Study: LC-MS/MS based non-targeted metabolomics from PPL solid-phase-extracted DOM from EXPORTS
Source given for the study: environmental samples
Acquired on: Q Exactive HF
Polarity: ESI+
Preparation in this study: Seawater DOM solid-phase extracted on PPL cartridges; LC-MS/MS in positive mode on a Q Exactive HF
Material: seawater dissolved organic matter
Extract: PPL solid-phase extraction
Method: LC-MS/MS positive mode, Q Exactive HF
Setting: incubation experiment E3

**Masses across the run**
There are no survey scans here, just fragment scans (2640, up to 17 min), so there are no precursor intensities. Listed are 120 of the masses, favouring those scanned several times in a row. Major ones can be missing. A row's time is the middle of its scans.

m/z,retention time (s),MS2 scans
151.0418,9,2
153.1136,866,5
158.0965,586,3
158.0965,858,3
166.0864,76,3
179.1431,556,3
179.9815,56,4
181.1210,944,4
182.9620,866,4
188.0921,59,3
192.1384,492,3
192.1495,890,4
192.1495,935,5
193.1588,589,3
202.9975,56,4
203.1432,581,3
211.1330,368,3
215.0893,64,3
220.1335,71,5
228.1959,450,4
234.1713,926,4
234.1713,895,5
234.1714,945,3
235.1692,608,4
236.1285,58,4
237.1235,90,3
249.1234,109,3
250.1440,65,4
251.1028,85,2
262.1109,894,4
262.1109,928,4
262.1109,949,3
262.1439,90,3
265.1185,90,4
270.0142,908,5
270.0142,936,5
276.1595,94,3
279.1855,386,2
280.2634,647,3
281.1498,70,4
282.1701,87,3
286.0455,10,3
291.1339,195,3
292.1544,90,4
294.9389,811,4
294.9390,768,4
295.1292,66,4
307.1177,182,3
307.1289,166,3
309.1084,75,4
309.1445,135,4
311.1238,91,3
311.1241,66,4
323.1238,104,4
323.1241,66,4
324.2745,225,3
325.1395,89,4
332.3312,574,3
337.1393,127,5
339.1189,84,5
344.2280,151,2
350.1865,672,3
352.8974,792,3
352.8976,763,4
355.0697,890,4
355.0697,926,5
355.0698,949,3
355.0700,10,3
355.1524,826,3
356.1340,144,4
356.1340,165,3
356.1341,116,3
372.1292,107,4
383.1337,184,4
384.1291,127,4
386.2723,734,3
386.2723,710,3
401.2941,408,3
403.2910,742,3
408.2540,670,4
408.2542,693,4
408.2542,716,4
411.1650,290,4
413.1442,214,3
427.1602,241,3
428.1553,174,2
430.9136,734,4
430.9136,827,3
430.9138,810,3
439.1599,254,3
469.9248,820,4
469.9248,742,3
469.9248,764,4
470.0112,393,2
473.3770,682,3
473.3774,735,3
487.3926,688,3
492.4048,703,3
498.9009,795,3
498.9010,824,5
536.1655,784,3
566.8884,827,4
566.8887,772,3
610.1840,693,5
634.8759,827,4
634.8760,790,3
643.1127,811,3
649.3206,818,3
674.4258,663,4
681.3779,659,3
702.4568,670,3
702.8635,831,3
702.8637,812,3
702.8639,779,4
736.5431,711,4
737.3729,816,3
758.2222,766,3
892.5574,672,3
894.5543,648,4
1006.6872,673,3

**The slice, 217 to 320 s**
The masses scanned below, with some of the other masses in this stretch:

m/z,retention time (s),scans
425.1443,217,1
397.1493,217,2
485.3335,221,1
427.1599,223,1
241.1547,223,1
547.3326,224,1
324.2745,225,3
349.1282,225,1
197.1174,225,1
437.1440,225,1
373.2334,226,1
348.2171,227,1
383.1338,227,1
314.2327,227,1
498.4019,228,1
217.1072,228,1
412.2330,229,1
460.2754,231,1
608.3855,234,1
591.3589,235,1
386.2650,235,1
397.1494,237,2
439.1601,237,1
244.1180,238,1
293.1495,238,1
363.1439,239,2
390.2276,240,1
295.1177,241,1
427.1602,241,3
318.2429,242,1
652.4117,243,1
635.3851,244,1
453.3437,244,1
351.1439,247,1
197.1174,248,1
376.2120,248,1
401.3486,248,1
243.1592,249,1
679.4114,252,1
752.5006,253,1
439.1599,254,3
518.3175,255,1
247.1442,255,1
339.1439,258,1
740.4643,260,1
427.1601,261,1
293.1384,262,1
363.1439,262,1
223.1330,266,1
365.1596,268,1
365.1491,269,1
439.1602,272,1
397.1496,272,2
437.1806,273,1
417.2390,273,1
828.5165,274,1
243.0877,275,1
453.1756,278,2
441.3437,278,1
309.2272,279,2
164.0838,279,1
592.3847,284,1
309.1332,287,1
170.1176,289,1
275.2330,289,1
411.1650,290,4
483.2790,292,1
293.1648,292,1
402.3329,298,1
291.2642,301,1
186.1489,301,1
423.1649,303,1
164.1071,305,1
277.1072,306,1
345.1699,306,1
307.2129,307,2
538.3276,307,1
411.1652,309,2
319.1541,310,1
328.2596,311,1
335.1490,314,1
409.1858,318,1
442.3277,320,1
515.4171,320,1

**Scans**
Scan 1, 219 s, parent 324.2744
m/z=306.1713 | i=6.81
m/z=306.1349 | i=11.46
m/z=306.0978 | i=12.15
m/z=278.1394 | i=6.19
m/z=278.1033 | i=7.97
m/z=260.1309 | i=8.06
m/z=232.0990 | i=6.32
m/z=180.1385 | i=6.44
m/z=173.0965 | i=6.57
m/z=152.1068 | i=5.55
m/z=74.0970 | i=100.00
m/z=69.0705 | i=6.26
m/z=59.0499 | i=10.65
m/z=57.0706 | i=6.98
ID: Ion formula probably C16H38NO5+. (p = 0.57).
Peak formulas, by exact mass:
m/z 57.0706 C4H9+
m/z 59.0499 C3H7O+
m/z 69.0705 C5H9+
m/z 152.1068 C9H14NO+

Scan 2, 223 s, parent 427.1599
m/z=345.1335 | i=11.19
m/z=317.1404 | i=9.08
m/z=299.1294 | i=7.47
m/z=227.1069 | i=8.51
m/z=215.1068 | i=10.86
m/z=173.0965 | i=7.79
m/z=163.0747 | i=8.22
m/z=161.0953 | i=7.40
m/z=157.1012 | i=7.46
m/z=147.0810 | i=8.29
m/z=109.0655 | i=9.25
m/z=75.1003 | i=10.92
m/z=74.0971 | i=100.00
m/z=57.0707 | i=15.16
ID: Ion formula C20H27O10+; adduct and structure open. This scan alone may not settle the call. Much of the strong signal is not assigned to this ion.

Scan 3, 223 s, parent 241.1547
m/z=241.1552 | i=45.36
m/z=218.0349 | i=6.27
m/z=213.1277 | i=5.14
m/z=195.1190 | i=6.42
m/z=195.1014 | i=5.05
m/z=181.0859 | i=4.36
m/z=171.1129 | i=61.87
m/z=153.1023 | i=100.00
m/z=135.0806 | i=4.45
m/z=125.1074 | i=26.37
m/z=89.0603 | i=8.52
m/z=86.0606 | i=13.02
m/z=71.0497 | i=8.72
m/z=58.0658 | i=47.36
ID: Ion formula C12H21N2O3+; adduct and structure open. (p = 0.96).
Peak formulas, by exact mass:
m/z 58.0658 C3H8N+
m/z 71.0497 C4H7O+
m/z 86.0606 C4H8NO+
m/z 125.1074 C7H13N2+
m/z 135.0806 C9H11O+
m/z 153.1023 C8H13N2O+
m/z 171.1129 C8H15N2O2+
m/z 181.0859 C10H13O3+
m/z 195.1014 C11H15O3+
m/z 241.1552 C12H21N2O3+ precursor

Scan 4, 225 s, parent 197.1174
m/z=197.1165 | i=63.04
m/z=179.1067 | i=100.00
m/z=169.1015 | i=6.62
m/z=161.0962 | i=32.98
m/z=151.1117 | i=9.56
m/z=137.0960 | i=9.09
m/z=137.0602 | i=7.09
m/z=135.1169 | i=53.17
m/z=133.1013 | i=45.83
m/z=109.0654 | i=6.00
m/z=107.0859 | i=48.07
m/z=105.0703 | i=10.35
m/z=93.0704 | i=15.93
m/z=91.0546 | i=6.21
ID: [M+H]+, C11H16O3, CC1(C)CC(O)CC2(C)OC(=O)C=C12, Loliolide [level 2].
Peak formulas, by exact mass:
m/z 91.0546 C7H7+
m/z 93.0704 C7H9+
m/z 105.0703 C8H9+
m/z 107.0859 C8H11+
m/z 109.0654 C7H9O+
m/z 133.1013 C10H13+
m/z 135.1169 C10H15+
m/z 137.0602 C8H9O2+
m/z 137.0960 C9H13O+
m/z 151.1117 C10H15O+
m/z 161.0962 C11H13O+
m/z 179.1067 C11H15O2+
m/z 197.1165 C11H17O3+ precursor

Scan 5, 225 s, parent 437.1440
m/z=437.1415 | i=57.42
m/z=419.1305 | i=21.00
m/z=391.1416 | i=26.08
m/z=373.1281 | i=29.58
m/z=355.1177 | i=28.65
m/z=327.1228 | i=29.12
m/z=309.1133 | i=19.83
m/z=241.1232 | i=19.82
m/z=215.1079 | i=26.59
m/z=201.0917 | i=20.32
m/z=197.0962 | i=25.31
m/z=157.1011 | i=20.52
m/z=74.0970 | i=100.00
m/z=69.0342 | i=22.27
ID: Ion formula probably C21H25O10+. (p = 0.84).
Peak formulas, by exact mass:
m/z 69.0342 C4H5O+
m/z 157.1011 C12H13+
m/z 197.0962 C14H13O+
m/z 201.0917 C13H13O2+
m/z 215.1079 C14H15O2+
m/z 241.1232 C16H17O2+
m/z 309.1133 C19H17O4+
m/z 327.1228 C19H19O5+
m/z 355.1177 C20H19O6+
m/z 373.1281 C20H21O7+
m/z 437.1415 C21H25O10+ precursor

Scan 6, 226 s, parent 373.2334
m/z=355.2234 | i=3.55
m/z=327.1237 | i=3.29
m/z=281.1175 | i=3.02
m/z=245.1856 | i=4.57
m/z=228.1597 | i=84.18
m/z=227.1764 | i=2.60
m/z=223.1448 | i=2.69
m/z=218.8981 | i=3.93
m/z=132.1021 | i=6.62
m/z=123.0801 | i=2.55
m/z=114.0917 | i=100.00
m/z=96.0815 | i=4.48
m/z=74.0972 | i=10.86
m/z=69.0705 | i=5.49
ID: Tentatively O=C(O)CCCCCNC(=O)CCCCC(=O)NCCCCCC(=O)O or a related isomer (C18H32N2O6, [M+H]+). (p = 0.50).
Structure candidates for C18H32N2O6 [M+H]+, most likely first:
O=C(O)CCCCCNC(=O)CCCCC(=O)NCCCCCC(=O)O (0.10)
none of these (0.90)
Peak formulas, by exact mass:
m/z 69.0705 C5H9+
m/z 74.0972 C4H12N+
m/z 96.0815 C6H10N+
m/z 114.0917 C6H12NO+
m/z 132.1021 C6H14NO2+
m/z 228.1597 C12H22NO3+
m/z 245.1856 C12H25N2O3+

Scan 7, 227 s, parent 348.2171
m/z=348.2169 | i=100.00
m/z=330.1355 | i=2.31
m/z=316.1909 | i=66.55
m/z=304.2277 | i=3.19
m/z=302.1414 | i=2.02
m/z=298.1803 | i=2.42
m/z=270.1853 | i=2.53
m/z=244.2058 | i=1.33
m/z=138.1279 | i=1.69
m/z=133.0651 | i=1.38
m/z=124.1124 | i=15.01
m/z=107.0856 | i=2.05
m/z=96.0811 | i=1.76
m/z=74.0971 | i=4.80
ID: C20H30NO4+; most likely C20H29NO4 as [M+H]+. No structure assigned. (p = 0.86).
Peak formulas, by exact mass:
m/z 74.0971 C4H12N+
m/z 124.1124 C8H14N+
m/z 304.2277 C19H30NO2+
m/z 316.1909 C19H26NO3+
m/z 348.2169 C20H30NO4+ precursor

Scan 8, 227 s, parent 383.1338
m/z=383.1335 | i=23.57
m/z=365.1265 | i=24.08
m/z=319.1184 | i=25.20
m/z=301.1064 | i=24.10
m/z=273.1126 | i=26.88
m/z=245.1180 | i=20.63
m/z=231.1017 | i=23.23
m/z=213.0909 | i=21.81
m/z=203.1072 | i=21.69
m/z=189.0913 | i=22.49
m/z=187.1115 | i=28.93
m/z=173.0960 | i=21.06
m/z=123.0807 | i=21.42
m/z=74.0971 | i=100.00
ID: C18H23O9+; most likely C18H22O9 as [M+H]+. No structure assigned. (p = 0.95).
Peak formulas, by exact mass:
m/z 123.0807 C8H11O+
m/z 173.0960 C12H13O+
m/z 187.1115 C13H15O+
m/z 189.0913 C12H13O2+
m/z 203.1072 C13H15O2+
m/z 213.0909 C14H13O2+
m/z 231.1017 C14H15O3+
m/z 245.1180 C15H17O3+
m/z 273.1126 C16H17O4+
m/z 319.1184 C17H19O6+
m/z 383.1335 C18H23O9+ precursor

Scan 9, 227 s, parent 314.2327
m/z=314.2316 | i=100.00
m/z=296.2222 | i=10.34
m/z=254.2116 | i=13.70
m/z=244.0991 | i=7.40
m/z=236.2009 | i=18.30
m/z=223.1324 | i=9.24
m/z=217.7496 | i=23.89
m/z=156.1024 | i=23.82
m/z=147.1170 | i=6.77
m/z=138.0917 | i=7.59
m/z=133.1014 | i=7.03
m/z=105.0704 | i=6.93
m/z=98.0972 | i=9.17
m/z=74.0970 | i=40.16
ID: Ion formula C17H32NO4+; adduct and structure open. (p = 0.97).
Peak formulas, by exact mass:
m/z 74.0970 C4H12N+
m/z 98.0972 C6H12N+
m/z 105.0704 C8H9+
m/z 133.1014 C10H13+
m/z 138.0917 C8H12NO+
m/z 147.1170 C11H15+
m/z 156.1024 C8H14NO2+
m/z 236.2009 C15H26NO+
m/z 254.2116 C15H28NO2+
m/z 296.2222 C17H30NO3+
m/z 314.2316 C17H32NO4+ precursor

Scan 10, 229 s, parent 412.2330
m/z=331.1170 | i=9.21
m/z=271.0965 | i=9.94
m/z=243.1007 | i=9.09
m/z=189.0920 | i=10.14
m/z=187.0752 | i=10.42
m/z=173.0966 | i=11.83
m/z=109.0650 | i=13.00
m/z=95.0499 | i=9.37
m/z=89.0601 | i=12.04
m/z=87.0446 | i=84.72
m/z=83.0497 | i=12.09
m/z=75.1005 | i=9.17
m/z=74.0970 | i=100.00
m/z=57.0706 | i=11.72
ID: Ion formula probably C21H34NO7+. (p = 0.84).
Peak formulas, by exact mass:
m/z 57.0706 C4H9+
m/z 74.0970 C4H12N+
m/z 83.0497 C5H7O+
m/z 87.0446 C4H7O2+
m/z 89.0601 C4H9O2+
m/z 95.0499 C6H7O+
m/z 109.0650 C7H9O+
m/z 173.0966 C12H13O+
m/z 187.0752 C12H11O2+
m/z 189.0920 C12H13O2+

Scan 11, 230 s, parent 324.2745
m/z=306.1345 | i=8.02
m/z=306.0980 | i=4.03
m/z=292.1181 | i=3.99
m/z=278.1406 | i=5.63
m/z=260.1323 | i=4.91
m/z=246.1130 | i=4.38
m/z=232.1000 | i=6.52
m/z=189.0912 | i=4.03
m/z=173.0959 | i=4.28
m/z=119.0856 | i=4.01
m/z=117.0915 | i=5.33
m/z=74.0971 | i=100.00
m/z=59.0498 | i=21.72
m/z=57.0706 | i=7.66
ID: Ion formula probably C16H38NO5+. (p = 0.57).
Peak formulas, by exact mass:
m/z 57.0706 C4H9+
m/z 59.0498 C3H7O+
m/z 117.0915 C6H13O2+
m/z 119.0856 C9H11+

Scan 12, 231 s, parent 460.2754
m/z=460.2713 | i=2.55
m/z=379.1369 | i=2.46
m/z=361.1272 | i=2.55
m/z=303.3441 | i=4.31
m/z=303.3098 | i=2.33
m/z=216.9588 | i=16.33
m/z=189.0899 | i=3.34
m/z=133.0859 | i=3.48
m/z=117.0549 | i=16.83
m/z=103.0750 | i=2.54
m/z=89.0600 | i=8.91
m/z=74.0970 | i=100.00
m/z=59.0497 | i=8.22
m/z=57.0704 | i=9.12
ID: Ion formula probably C19H42NO11+. (p = 0.79).
Peak formulas, by exact mass:
m/z 57.0704 C4H9+
m/z 59.0497 C3H7O+
m/z 89.0600 C4H9O2+
m/z 117.0549 C5H9O3+
m/z 460.2713 C19H42NO11+ precursor

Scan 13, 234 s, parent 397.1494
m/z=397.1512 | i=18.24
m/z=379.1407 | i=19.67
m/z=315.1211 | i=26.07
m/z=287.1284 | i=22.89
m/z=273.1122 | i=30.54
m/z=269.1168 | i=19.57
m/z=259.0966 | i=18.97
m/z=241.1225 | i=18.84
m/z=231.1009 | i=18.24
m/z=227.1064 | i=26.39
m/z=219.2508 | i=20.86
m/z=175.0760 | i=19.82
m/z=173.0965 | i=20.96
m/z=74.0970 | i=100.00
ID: C19H25O9+; most likely C19H24O9 as [M+H]+. No structure assigned. (p = 0.89).
Peak formulas, by exact mass:
m/z 173.0965 C12H13O+
m/z 175.0760 C11H11O2+
m/z 227.1064 C15H15O2+
m/z 241.1225 C16H17O2+
m/z 259.0966 C15H15O4+
m/z 273.1122 C16H17O4+
m/z 287.1284 C17H19O4+
m/z 379.1407 C19H23O8+
m/z 397.1512 C19H25O9+ precursor

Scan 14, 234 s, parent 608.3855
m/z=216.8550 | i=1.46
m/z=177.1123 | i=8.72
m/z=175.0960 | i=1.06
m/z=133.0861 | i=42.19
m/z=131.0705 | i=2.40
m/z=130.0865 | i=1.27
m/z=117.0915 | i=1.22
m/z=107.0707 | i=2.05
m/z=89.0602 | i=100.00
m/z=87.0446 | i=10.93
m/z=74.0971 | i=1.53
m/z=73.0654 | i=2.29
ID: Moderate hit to HO-PEG13-OH, OCCOCCOCCOCCOCCOCCOCCOCCOCCOCCOCCOCCOCCO; C26H54O14 as [M+NH4]+. The formula is firmer than the structure.
Peak formulas, by exact mass:
m/z 73.0654 C4H9O+
m/z 87.0446 C4H7O2+
m/z 89.0602 C4H9O2+
m/z 117.0915 C6H13O2+
m/z 133.0861 C6H13O3+
m/z 177.1123 C8H17O4+

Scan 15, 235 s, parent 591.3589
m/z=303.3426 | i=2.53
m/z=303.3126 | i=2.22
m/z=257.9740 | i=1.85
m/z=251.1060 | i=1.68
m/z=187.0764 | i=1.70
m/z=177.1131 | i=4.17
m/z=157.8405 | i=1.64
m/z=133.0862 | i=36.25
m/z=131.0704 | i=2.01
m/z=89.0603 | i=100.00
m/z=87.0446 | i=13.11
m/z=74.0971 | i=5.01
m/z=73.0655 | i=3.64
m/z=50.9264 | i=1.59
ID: Comes out with scan 14, and together they fit one molecule, C26H54O14, as [M+NH4]+ there and [M+H]+ here. [M+H]+ of C26H54O14: HO-PEG13-OH, OCCOCCOCCOCCOCCOCCOCCOCCOCCOCCOCCOCCOCCO. (p = 0.96).
Structure candidates for C26H54O14 [M+H]+, most likely first:
HO-PEG13-OH, OCCOCCOCCOCCOCCOCCOCCOCCOCCOCCOCCOCCOCCO (0.96)
none of these (0.04)
Peak formulas, by exact mass:
m/z 87.0446 C4H7O2+
m/z 89.0603 C4H9O2+ from *CCOCCO
m/z 133.0862 C6H13O3+ from *CCOCCOCCO
m/z 177.1131 C8H17O4+ from *CCOCCOCCOCCO

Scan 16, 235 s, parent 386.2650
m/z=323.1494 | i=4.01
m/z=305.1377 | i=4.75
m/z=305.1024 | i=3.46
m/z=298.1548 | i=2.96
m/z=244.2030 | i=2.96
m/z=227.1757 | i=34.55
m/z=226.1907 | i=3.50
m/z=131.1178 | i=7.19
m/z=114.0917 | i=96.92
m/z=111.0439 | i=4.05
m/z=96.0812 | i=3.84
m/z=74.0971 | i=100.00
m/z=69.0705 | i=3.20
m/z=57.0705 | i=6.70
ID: C19H36N3O5+; most likely C19H35N3O5 as [M+H]+. No structure assigned. (p = 0.92).
Peak formulas, by exact mass:
m/z 57.0705 C4H9+
m/z 74.0971 C4H12N+
m/z 111.0439 C6H7O2+
m/z 114.0917 C6H12NO+
m/z 131.1178 C6H15N2O+
m/z 227.1757 C12H23N2O2+

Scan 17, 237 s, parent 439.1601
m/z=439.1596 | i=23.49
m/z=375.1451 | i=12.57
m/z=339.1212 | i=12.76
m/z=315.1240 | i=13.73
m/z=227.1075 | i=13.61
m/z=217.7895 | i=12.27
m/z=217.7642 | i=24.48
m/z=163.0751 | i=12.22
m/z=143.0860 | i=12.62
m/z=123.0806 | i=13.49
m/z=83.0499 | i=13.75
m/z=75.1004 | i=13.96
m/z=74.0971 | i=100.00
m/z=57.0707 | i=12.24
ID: Ion formula probably C21H27O10+. This scan alone may not settle the call. (p = 0.85).
Peak formulas, by exact mass:
m/z 57.0707 C4H9+
m/z 83.0499 C5H7O+
m/z 123.0806 C8H11O+
m/z 143.0860 C11H11+
m/z 163.0751 C10H11O2+
m/z 227.1075 C15H15O2+
m/z 315.1240 C18H19O5+
m/z 375.1451 C20H23O7+
m/z 439.1596 C21H27O10+ precursor

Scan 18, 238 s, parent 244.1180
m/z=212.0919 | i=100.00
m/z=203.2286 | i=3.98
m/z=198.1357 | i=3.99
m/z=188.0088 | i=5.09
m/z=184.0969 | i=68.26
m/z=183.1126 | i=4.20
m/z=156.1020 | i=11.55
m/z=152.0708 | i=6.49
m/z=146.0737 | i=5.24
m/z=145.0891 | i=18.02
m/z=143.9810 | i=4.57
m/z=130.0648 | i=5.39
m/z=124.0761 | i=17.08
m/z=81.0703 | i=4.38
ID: C11H18NO5+; most likely C11H17NO5 as [M+H]+. No structure assigned. (p = 0.95).
Peak formulas, by exact mass:
m/z 81.0703 C6H9+
m/z 124.0761 C7H10NO+
m/z 130.0648 C9H8N+
m/z 145.0891 C10H11N+•
m/z 152.0708 C8H10NO2+
m/z 156.1020 C8H14NO2+
m/z 184.0969 C9H14NO3+
m/z 212.0919 C10H14NO4+

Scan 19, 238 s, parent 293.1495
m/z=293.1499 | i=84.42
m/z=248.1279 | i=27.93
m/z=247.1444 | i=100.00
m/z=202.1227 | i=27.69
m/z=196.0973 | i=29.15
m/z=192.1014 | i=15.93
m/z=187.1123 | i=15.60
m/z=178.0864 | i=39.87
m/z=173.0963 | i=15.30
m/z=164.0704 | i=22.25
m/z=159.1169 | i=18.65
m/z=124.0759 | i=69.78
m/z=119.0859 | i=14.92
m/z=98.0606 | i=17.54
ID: Ion formula C15H21N2O4+; adduct and structure open. (p = 0.99).
Peak formulas, by exact mass:
m/z 98.0606 C5H8NO+
m/z 119.0859 C9H11+
m/z 124.0759 C7H10NO+
m/z 159.1169 C12H15+
m/z 164.0704 C9H10NO2+
m/z 173.0963 C12H13O+
m/z 178.0864 C10H12NO2+
m/z 187.1123 C13H15O+
m/z 192.1014 C11H14NO2+
m/z 196.0973 C10H14NO3+
m/z 202.1227 C13H16NO+
m/z 247.1444 C14H19N2O2+
m/z 248.1279 C14H18NO3+
m/z 293.1499 C15H21N2O4+ precursor

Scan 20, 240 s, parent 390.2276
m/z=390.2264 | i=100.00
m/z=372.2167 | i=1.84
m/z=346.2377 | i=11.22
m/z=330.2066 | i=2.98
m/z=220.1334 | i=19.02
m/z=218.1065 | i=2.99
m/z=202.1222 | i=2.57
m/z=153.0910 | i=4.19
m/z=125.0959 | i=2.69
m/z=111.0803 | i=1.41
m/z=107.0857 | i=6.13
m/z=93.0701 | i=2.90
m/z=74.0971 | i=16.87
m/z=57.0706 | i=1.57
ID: Ion formula C22H32NO5+; adduct and structure open. (p = 0.98).
Peak formulas, by exact mass:
m/z 57.0706 C4H9+
m/z 74.0971 C4H12N+
m/z 93.0701 C7H9+
m/z 107.0857 C8H11+
m/z 111.0803 C7H11O+
m/z 125.0959 C8H13O+
m/z 153.0910 C9H13O2+
m/z 202.1222 C13H16NO+
m/z 220.1334 C13H18NO2+
m/z 330.2066 C20H28NO3+
m/z 346.2377 C21H32NO3+
m/z 372.2167 C22H30NO4+
m/z 390.2264 C22H32NO5+ precursor

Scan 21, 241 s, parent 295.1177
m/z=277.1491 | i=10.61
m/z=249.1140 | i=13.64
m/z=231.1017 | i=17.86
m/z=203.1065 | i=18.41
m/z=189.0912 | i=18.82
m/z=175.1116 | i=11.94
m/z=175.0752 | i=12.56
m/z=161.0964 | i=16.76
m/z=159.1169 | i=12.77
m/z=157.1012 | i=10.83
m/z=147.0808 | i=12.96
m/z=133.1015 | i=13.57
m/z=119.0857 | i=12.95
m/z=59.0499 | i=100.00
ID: C15H19O6+; most likely C15H18O6 as [M+H]+. No structure assigned. (p = 0.92).
Structure candidates for C15H18O6 [M+H]+, most likely first:
Merrilactone A, CC12OC3C4(C)C(=O)OCC4(C)C4(CC1O)OC(=O)CC324 (0.10)
none of these (0.90)
Peak formulas, by exact mass:
m/z 59.0499 C3H7O+
m/z 119.0857 C9H11+
m/z 133.1015 C10H13+
m/z 147.0808 C10H11O+
m/z 157.1012 C12H13+
m/z 159.1169 C12H15+
m/z 161.0964 C11H13O+
m/z 175.0752 C11H11O2+
m/z 175.1116 C12H15O+
m/z 189.0912 C12H13O2+
m/z 203.1065 C13H15O2+
m/z 231.1017 C14H15O3+

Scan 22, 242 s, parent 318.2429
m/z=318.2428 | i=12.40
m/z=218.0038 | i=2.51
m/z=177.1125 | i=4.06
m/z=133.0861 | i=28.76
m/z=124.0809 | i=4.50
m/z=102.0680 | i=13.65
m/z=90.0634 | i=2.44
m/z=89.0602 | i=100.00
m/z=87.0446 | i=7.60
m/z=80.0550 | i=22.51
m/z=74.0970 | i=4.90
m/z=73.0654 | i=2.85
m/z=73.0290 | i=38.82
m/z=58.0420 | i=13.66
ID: Ion formula probably C20H32NO2+. (p = 0.81).
Peak formulas, by exact mass:
m/z 73.0290 C3H5O2+
m/z 74.0970 C4H12N+
m/z 87.0446 C4H7O2+
m/z 318.2428 C20H32NO2+ precursor

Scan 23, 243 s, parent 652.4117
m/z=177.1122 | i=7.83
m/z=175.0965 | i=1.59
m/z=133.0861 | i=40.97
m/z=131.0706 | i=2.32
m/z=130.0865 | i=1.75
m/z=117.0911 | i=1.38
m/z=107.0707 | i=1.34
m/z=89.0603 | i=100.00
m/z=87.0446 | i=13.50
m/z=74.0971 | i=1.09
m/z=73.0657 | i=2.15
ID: Level 3: C28H58O15 | [M+NH4]+ | HO-PEG14-OH or isomer | O(CCO)CCOCCOCCOCCOCCOCCOCCOCCOCCOCCOCCOCCOCCO.
Peak formulas, by exact mass:
m/z 73.0657 C4H9O+
m/z 87.0446 C4H7O2+
m/z 89.0603 C4H9O2+
m/z 117.0911 C6H13O2+
m/z 131.0706 C6H11O3+
m/z 133.0861 C6H13O3+
m/z 175.0965 C8H15O4+
m/z 177.1122 C8H17O4+

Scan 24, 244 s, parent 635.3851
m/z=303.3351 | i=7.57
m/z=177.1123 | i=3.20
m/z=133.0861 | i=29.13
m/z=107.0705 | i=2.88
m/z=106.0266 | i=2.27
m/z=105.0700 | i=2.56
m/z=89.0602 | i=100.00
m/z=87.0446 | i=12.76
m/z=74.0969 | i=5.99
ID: Appears at about the same time as scan 23, and the two masses fit one molecule, C28H58O15, as [M+NH4]+ there and [M+H]+ here. [M+H]+ of C28H58O15, probably HO-PEG14-OH, OCCOCCOCCOCCOCCOCCOCCOCCOCCOCCOCCOCCOCCOCCO. (p = 0.82).
Structure candidates for C28H58O15 [M+H]+, most likely first:
HO-PEG14-OH, OCCOCCOCCOCCOCCOCCOCCOCCOCCOCCOCCOCCOCCOCCO (0.82)
none of these (0.18)
Peak formulas, by exact mass:
m/z 87.0446 C4H7O2+
m/z 89.0602 C4H9O2+ from *CCOCCO
m/z 133.0861 C6H13O3+ from *CCOCCOCCO

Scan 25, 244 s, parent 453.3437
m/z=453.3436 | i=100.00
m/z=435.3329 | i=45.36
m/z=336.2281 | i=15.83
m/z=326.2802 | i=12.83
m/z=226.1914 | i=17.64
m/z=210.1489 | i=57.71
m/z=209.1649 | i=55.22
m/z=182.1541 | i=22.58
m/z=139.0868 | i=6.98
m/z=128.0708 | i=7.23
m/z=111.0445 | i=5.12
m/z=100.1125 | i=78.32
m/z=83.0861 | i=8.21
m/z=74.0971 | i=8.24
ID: Ion formula C24H45N4O4+; adduct and structure open. (p = 1.00).
Peak formulas, by exact mass:
m/z 74.0971 C4H12N+
m/z 83.0861 C6H11+
m/z 100.1125 C6H14N+
m/z 111.0445 C6H7O2+
m/z 128.0708 C6H10NO2+
m/z 139.0868 C7H11N2O+
m/z 182.1541 C11H20NO+
m/z 209.1649 C12H21N2O+
m/z 210.1489 C12H20NO2+
m/z 226.1914 C12H24N3O+
m/z 326.2802 C18H36N3O2+
m/z 336.2281 C18H30N3O3+
m/z 435.3329 C24H43N4O3+
m/z 453.3436 C24H45N4O4+ precursor

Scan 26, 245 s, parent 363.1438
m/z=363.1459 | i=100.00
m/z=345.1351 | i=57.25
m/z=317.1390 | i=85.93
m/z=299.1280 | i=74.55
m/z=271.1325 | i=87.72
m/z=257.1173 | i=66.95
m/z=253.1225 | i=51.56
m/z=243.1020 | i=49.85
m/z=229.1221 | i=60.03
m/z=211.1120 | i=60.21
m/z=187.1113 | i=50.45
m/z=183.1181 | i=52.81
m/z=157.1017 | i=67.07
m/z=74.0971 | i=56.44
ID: C19H23O7+; most likely C19H22O7 as [M+H]+. No structure assigned. (p = 0.92).
Structure candidates for C19H22O7 [M+H]+, most likely first:
Nagilactone C, CC(C)c1oc(=O)cc2c1C(O)C1OC(=O)C3(C)C(O)C4OC4C2(C)C13 (0.12)
none of these (0.88)
Peak formulas, by exact mass:
m/z 157.1017 C12H13+
m/z 183.1181 C14H15+
m/z 187.1113 C13H15O+
m/z 211.1120 C15H15O+
m/z 229.1221 C15H17O2+
m/z 243.1020 C15H15O3+
m/z 253.1225 C17H17O2+
m/z 257.1173 C16H17O3+
m/z 299.1280 C18H19O4+
m/z 317.1390 C18H21O5+
m/z 345.1351 C19H21O6+
m/z 363.1459 C19H23O7+ precursor

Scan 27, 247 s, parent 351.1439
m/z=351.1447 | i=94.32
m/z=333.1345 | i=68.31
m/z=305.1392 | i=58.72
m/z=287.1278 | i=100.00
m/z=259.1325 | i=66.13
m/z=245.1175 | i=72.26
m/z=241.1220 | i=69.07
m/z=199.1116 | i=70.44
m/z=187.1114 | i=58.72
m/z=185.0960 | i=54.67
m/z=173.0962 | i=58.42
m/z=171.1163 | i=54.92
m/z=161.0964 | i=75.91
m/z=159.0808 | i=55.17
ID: C18H23O7+; most likely C18H22O7 as [M+H]+. No structure assigned. (p = 0.92).
Peak formulas, by exact mass:
m/z 159.0808 C11H11O+
m/z 161.0964 C11H13O+
m/z 171.1163 C13H15+
m/z 173.0962 C12H13O+
m/z 185.0960 C13H13O+
m/z 187.1114 C13H15O+
m/z 199.1116 C14H15O+
m/z 241.1220 C16H17O2+
m/z 245.1175 C15H17O3+
m/z 259.1325 C16H19O3+
m/z 287.1278 C17H19O4+
m/z 305.1392 C17H21O5+
m/z 333.1345 C18H21O6+
m/z 351.1447 C18H23O7+ precursor

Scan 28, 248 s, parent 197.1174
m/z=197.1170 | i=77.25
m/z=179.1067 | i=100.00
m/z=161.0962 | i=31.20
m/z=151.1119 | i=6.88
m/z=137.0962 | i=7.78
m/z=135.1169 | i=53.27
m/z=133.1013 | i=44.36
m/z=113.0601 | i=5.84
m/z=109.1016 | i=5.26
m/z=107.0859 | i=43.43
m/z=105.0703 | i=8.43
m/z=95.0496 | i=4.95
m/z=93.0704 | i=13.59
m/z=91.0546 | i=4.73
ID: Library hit: Loliolide; C11H16O3; [M+H]+; CC1(C)CC(O)CC2(C)OC(=O)C=C12.
Peak formulas, by exact mass:
m/z 91.0546 C7H7+
m/z 93.0704 C7H9+
m/z 95.0496 C6H7O+
m/z 105.0703 C8H9+
m/z 107.0859 C8H11+
m/z 109.1016 C8H13+
m/z 113.0601 C6H9O2+
m/z 133.1013 C10H13+
m/z 135.1169 C10H15+
m/z 137.0962 C9H13O+
m/z 151.1119 C10H15O+
m/z 161.0962 C11H13O+
m/z 179.1067 C11H15O2+
m/z 197.1170 C11H17O3+ precursor

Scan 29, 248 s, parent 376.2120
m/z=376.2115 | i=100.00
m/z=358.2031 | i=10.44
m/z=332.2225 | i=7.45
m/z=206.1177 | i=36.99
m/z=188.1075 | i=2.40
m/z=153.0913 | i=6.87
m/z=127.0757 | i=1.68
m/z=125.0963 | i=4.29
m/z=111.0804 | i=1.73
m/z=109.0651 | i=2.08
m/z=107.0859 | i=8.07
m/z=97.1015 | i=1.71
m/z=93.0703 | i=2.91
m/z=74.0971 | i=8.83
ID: Ion formula C21H30NO5+; adduct and structure open. (p = 0.97).
Peak formulas, by exact mass:
m/z 74.0971 C4H12N+
m/z 93.0703 C7H9+
m/z 97.1015 C7H13+
m/z 107.0859 C8H11+
m/z 109.0651 C7H9O+
m/z 111.0804 C7H11O+
m/z 125.0963 C8H13O+
m/z 127.0757 C7H11O2+
m/z 153.0913 C9H13O2+
m/z 188.1075 C12H14NO+
m/z 206.1177 C12H16NO2+
m/z 332.2225 C20H30NO3+
m/z 358.2031 C21H28NO4+
m/z 376.2115 C21H30NO5+ precursor

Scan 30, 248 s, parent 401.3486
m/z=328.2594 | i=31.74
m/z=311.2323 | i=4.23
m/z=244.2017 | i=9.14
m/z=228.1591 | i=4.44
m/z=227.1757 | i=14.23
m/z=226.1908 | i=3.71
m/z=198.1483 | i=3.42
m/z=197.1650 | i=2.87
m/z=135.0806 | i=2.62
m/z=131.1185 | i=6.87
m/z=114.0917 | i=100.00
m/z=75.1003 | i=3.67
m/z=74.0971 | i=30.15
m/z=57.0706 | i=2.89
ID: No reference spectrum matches. Candidate ion formulas, none certain: C21H45N4O3+, score 0.12. Low-mass fragments fit 131.1185 C6H15N2O+, 114.0917 C6H12NO+, 74.0971 C4H12N+.

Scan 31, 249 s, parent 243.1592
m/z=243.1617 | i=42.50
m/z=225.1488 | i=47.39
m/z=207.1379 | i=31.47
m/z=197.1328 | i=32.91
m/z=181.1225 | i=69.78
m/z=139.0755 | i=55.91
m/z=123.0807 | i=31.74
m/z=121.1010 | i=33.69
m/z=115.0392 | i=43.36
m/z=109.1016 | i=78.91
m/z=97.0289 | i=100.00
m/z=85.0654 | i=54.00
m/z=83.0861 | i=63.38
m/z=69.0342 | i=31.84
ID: C13H23O4+; most likely C13H22O4 as [M+H]+. No structure assigned. (p = 0.79).
Peak formulas, by exact mass:
m/z 69.0342 C4H5O+
m/z 83.0861 C6H11+
m/z 85.0654 C5H9O+
m/z 97.0289 C5H5O2+
m/z 109.1016 C8H13+
m/z 115.0392 C5H7O3+
m/z 121.1010 C9H13+
m/z 123.0807 C8H11O+
m/z 139.0755 C8H11O2+
m/z 181.1225 C11H17O2+
m/z 207.1379 C13H19O2+
m/z 225.1488 C13H21O3+
m/z 243.1617 C13H23O4+ precursor

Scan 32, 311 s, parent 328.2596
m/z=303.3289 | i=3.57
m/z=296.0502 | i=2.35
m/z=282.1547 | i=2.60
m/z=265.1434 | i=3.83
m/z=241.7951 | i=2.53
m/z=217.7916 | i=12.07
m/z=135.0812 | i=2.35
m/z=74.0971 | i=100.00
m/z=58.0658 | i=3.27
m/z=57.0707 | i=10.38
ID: Ion formula probably C17H34N3O3+. (p = 0.52).
Structure candidates for C17H33N3O3 [M+H]+, most likely first:
N-[10-(butylcarbamoylamino)-4-oxoundecan-3-yl]formamide, CCCCNC(=O)NC(C)CCCCCC(=O)C(CC)NC=O (0.10)
none of these (0.90)
Peak formulas, by exact mass:
m/z 57.0707 C4H9+
m/z 74.0971 C4H12N+

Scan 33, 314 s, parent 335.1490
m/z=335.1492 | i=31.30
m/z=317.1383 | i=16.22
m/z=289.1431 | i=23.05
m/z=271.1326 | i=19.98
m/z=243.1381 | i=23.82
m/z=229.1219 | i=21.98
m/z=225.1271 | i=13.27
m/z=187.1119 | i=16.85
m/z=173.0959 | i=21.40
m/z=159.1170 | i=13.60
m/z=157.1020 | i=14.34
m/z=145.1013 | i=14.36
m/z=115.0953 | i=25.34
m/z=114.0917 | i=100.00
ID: Ion formula C18H23O6+; adduct and structure open. (p = 1.00).
Peak formulas, by exact mass:
m/z 145.1013 C11H13+
m/z 157.1020 C12H13+
m/z 159.1170 C12H15+
m/z 173.0959 C12H13O+
m/z 187.1119 C13H15O+
m/z 225.1271 C16H17O+
m/z 229.1219 C15H17O2+
m/z 243.1381 C16H19O2+
m/z 271.1326 C17H19O3+
m/z 317.1383 C18H21O5+
m/z 335.1492 C18H23O6+ precursor

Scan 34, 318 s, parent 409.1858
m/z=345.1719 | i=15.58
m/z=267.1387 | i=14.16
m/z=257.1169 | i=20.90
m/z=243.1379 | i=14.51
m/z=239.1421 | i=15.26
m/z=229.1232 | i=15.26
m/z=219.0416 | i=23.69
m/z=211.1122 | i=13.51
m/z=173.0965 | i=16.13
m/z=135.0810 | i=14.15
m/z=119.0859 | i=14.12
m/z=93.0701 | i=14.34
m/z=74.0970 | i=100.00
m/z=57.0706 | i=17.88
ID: Ion formula probably C21H29O8+. (p = 0.81).
Peak formulas, by exact mass:
m/z 57.0706 C4H9+
m/z 93.0701 C7H9+
m/z 119.0859 C9H11+
m/z 135.0810 C9H11O+
m/z 173.0965 C12H13O+
m/z 211.1122 C15H15O+
m/z 229.1232 C15H17O2+
m/z 243.1379 C16H19O2+
m/z 257.1169 C16H17O3+
m/z 267.1387 C18H19O2+

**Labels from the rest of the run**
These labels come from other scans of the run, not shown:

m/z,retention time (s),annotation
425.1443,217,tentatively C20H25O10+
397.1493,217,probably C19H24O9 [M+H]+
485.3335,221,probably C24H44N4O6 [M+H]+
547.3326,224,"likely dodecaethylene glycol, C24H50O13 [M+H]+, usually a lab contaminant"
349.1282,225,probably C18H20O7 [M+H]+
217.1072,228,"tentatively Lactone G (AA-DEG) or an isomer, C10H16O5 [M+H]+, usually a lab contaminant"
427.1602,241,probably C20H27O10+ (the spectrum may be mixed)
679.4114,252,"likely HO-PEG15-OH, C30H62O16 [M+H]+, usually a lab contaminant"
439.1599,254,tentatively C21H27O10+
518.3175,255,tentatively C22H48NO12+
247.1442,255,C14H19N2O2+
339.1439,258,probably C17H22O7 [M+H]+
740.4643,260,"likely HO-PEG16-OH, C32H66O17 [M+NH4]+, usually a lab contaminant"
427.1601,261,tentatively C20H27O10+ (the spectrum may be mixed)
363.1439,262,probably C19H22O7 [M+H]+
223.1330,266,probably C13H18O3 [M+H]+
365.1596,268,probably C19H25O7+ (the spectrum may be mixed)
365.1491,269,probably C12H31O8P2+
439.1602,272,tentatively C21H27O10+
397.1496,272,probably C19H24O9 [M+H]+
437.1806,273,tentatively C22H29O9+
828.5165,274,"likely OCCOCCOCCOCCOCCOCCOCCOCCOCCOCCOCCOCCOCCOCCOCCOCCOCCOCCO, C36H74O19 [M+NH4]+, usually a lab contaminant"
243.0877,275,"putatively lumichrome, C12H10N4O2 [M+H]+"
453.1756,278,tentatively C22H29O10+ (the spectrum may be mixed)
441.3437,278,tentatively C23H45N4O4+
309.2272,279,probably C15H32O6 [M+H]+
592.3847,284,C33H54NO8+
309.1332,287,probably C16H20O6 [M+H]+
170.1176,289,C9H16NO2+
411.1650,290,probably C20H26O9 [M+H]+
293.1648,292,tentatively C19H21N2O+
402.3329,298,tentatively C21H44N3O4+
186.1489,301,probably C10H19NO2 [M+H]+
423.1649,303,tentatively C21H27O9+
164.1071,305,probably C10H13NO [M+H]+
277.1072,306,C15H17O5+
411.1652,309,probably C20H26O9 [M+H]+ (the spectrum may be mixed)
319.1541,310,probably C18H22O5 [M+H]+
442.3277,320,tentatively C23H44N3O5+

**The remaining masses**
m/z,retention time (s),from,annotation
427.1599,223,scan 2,probably C20H27O10+ (the spectrum may be mixed)
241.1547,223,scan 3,C12H21N2O3+
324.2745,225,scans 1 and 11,tentatively C16H38NO5+
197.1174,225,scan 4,"putatively Loliolide, C11H16O3 [M+H]+"
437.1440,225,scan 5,tentatively C21H25O10+
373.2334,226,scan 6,"tentatively O=C(O)CCCCCNC(=O)CCCCC(=O)NCCCCCC(=O)O or an isomer, C18H32N2O6 [M+H]+, usually a lab contaminant"
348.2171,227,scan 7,probably C20H29NO4 [M+H]+
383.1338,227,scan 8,probably C18H22O9 [M+H]+
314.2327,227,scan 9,C17H32NO4+
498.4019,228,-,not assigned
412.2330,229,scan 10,tentatively C21H34NO7+
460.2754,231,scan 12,tentatively C19H42NO11+
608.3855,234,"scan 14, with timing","probably [M+NH4]+ of the molecule that gives 591.3589 (HO-PEG13-OH), usually a lab contaminant"
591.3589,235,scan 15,"HO-PEG13-OH, C26H54O14 [M+H]+, usually a lab contaminant"
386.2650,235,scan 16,probably C19H35N3O5 [M+H]+
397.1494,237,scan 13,probably C19H24O9 [M+H]+
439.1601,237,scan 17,tentatively C21H27O10+
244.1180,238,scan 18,probably C11H17NO5 [M+H]+
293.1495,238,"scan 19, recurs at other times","C15H21N2O4+ (perhaps background, or a peak's tail)"
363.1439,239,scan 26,probably C19H22O7 [M+H]+
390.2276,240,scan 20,C22H32NO5+
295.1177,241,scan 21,probably C15H18O6 [M+H]+
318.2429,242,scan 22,tentatively C20H32NO2+
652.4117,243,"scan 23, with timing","probably [M+NH4]+ of the molecule that gives 635.3851 (likely HO-PEG14-OH), usually a lab contaminant"
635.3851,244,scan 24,"likely HO-PEG14-OH, C28H58O15 [M+H]+, usually a lab contaminant"
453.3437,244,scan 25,C24H45N4O4+
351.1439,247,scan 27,probably C18H22O7 [M+H]+
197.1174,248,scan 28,"putatively Loliolide, C11H16O3 [M+H]+"
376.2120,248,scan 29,C21H30NO5+
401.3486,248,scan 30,not assigned
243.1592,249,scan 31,probably C13H22O4 [M+H]+
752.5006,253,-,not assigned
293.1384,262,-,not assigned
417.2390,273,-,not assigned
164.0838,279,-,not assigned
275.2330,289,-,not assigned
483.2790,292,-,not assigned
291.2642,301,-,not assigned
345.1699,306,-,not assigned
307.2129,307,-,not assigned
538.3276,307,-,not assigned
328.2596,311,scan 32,tentatively C17H34N3O3+
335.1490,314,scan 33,C18H23O6+
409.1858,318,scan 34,tentatively C21H29O8+
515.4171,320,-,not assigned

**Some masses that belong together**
- At 235 s, 2 masses probably come from one molecule, HO-PEG13-OH (C26H54O14), usually a lab contaminant: 591.3589 [M+H]+ and 608.3855 [M+NH4]+.
- At 244 s, 2 masses probably come from one molecule, likely HO-PEG14-OH (C28H58O15), usually a lab contaminant: 635.3851 [M+H]+ and 652.4117 [M+NH4]+.